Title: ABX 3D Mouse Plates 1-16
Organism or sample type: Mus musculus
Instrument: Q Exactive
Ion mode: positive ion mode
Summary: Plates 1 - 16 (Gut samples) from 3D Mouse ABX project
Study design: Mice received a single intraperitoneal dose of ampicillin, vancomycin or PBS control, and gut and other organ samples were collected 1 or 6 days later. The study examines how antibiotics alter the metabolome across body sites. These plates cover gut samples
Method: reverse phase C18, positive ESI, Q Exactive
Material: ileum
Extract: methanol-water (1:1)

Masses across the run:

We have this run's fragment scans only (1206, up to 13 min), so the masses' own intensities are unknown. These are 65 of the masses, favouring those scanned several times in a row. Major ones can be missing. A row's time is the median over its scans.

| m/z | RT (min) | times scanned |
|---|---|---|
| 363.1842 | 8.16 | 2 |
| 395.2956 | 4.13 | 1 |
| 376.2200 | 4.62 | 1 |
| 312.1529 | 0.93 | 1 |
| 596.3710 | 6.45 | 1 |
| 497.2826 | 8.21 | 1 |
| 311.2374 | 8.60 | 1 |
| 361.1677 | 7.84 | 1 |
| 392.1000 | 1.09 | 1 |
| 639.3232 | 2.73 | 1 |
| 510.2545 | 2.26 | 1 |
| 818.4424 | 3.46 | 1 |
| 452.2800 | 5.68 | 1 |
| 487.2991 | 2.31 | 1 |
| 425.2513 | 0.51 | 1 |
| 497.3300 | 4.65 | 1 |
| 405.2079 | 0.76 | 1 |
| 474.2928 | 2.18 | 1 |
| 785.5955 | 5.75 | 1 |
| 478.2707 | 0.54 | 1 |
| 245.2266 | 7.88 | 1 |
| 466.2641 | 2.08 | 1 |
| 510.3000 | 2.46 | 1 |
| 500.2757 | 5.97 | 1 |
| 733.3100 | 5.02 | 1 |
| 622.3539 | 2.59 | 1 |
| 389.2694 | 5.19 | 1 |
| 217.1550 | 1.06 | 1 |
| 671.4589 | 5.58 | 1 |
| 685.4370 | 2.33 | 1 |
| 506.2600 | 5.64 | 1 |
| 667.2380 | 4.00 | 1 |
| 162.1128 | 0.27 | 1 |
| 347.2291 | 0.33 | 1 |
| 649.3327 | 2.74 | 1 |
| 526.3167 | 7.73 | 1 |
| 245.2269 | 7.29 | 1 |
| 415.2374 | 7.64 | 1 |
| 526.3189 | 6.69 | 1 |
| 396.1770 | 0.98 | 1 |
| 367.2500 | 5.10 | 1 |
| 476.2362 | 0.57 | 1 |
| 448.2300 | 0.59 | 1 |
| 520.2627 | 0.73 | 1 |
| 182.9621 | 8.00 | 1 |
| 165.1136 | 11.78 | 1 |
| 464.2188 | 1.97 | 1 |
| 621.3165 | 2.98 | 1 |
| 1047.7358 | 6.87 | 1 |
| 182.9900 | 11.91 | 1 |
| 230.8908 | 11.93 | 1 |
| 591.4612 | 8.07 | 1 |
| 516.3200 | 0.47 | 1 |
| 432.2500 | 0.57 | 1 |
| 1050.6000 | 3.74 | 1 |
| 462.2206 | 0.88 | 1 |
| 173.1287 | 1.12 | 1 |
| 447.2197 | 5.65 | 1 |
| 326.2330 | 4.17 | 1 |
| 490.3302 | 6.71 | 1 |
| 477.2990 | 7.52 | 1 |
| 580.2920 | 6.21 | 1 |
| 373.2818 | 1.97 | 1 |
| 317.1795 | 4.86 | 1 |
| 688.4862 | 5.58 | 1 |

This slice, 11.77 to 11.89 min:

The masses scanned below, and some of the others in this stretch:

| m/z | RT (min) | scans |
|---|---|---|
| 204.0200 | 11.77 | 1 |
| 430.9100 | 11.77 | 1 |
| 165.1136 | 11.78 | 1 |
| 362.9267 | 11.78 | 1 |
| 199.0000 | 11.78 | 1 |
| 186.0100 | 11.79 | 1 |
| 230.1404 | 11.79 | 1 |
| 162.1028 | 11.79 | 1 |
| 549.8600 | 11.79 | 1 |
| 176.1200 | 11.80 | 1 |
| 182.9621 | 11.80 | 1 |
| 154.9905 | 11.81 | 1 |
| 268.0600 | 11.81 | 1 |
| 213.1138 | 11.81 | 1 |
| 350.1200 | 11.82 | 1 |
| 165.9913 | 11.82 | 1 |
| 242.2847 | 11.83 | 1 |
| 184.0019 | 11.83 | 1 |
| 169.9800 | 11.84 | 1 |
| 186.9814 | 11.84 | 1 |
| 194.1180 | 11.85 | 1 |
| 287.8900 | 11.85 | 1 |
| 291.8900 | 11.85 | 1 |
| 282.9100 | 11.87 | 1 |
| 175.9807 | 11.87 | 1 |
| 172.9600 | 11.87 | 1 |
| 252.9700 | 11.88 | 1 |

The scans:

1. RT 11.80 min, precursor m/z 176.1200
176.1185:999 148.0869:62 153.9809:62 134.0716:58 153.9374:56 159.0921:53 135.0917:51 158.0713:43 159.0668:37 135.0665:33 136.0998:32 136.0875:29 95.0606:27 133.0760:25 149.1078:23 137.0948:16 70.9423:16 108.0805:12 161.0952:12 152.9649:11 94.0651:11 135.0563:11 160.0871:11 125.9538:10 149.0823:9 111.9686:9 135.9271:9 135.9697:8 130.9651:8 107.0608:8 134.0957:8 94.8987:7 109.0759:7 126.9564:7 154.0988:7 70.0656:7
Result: Best ion formula, uncertain: C10H14N3+.
Assigned peaks: 70.0656 C4H8N+; 94.0651 C6H8N+; 95.0606 C5H7N2+; 107.0608 C6H7N2+; 108.0805 C7H10N+; 109.0759 C6H9N2+; 133.0760 C8H9N2+; 134.0716 C7H8N3+; 134.0957 C9H12N+; 135.0917 C8H11N2+; 136.0875 C7H10N3+; 136.0998 C8H12N2+•; 137.0948 C7H11N3+•; 148.0869 C8H10N3+; 149.1078 C9H13N2+; 159.0921 C10H11N2+; 160.0871 C9H10N3+; 176.1185 C10H14N3+ precursor

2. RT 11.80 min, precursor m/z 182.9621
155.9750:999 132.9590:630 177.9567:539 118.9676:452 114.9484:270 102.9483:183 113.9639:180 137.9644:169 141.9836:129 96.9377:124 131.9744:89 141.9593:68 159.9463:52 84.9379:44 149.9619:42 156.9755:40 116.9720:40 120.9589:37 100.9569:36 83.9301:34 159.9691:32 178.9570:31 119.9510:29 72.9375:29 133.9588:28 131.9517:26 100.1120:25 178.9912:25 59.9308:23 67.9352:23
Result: Reads as inorganic or metal-containing ion.

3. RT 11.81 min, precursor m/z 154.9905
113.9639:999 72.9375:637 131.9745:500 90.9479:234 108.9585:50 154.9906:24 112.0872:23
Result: Reads as inorganic or metal-containing ion.

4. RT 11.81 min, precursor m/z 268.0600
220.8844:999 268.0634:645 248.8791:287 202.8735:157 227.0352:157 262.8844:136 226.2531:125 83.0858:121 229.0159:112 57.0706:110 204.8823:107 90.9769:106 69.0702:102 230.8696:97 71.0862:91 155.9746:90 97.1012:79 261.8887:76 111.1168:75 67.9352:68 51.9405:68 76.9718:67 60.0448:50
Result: Low-mass fragments fit 83.0858 C6H11+, 71.0862 C5H11+, 69.0702 C5H9+, 57.0706 C4H9+.

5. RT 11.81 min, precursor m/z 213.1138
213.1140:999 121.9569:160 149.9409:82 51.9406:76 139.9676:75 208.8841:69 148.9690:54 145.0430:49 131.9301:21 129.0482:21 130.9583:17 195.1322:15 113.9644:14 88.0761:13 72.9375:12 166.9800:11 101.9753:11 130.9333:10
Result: Reads as inorganic or metal-containing ion. This scan alone may not settle the call.

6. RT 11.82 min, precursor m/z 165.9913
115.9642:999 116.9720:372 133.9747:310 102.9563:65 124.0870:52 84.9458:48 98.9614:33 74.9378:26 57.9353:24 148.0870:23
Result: Reads as inorganic or metal-containing ion.

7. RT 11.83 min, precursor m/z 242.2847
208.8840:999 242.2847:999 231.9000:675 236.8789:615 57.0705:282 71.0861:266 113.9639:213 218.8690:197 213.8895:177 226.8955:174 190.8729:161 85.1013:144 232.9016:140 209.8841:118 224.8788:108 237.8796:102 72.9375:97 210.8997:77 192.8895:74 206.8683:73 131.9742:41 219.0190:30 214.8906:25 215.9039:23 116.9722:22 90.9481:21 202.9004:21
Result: Best ion formula, uncertain: C16H36N+. Some main peaks are unassigned, so the spectrum may be mixed.

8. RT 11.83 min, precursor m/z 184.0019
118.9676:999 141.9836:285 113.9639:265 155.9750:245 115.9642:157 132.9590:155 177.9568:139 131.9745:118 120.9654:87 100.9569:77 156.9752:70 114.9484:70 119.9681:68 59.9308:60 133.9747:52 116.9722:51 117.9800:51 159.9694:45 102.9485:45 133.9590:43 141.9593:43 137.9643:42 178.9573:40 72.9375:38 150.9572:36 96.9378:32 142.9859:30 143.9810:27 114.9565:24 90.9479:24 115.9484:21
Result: Reads as inorganic or metal-containing ion.

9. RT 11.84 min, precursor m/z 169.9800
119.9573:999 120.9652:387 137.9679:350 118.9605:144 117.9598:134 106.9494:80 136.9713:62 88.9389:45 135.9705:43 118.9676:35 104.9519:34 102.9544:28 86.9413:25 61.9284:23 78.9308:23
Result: Reads as inorganic or metal-containing ion.

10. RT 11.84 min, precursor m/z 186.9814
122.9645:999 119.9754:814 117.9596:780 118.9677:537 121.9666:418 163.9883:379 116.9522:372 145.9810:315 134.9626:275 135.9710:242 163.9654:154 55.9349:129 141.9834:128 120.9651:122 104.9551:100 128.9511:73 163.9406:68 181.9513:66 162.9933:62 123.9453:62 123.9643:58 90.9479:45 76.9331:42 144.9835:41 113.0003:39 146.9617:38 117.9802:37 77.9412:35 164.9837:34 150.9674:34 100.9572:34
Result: Reads as inorganic or metal-containing ion.

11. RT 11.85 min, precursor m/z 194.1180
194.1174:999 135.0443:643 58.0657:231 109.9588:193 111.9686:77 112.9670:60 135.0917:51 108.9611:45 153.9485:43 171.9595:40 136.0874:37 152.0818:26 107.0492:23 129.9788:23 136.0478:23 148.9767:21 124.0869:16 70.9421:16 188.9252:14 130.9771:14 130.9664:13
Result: Best ion formula, uncertain: C11H16NO2+.
Assigned peaks: 58.0657 C3H8N+; 135.0443 C8H7O2+; 194.1174 C11H16NO2+ precursor
Structure candidates for C11H16NO2 [M]+, most likely first: (4-carboxyphenyl)methyl-trimethylazanium, C[N+](C)(C)Cc1ccc(C(=O)O)cc1 (0.26); (3-carboxyphenyl)methyl-trimethylazanium, C[N+](C)(C)Cc1cccc(C(=O)O)c1 (0.03); none of these (0.71)

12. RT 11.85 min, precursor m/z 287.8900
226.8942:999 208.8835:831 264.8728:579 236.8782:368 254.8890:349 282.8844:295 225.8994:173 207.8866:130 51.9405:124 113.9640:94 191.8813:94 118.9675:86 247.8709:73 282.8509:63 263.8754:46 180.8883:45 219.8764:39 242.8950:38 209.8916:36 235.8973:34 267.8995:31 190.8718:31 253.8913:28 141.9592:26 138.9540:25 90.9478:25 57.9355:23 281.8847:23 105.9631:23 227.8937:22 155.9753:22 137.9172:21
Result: Reads as inorganic or metal-containing ion.

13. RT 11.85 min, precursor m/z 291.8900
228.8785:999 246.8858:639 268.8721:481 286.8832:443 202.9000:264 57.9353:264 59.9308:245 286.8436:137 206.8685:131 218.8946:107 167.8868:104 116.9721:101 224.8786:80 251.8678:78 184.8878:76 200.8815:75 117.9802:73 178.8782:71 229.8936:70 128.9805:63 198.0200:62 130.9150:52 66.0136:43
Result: Reads as inorganic or metal-containing ion.

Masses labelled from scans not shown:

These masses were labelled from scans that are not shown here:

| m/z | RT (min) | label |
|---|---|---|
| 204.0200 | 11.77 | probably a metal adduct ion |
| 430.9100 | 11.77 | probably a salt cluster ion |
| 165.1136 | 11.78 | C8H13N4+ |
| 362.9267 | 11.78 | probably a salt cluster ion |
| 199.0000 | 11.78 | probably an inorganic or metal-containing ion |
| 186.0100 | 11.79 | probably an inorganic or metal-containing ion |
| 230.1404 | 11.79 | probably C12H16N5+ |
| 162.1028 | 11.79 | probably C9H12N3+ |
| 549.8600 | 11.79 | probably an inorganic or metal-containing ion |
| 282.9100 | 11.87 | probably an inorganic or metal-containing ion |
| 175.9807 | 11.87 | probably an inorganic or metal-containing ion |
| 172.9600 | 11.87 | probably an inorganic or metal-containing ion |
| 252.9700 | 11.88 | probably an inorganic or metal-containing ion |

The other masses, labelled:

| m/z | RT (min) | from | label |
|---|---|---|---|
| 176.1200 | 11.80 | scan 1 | tentatively C10H14N3+ |
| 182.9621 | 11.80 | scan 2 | probably an inorganic or metal-containing ion |
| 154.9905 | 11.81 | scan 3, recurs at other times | probably an inorganic or metal-containing ion (perhaps background, or a peak's tail) |
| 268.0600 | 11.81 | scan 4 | unknown |
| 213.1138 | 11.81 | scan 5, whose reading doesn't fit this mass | unknown |
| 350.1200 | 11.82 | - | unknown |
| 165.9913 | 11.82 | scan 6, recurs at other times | probably an inorganic or metal-containing ion (perhaps background, or a peak's tail) |
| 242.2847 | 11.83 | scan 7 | tentatively C16H36N+ (the spectrum may be mixed) |
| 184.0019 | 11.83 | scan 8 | probably an inorganic or metal-containing ion |
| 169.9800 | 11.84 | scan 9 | probably an inorganic or metal-containing ion |
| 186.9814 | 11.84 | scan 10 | probably an inorganic or metal-containing ion |
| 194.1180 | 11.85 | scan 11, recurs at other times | tentatively C11H16NO2+ (perhaps background, or a peak's tail) |
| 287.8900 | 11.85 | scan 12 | probably an inorganic or metal-containing ion |
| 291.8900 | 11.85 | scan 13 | probably an inorganic or metal-containing ion |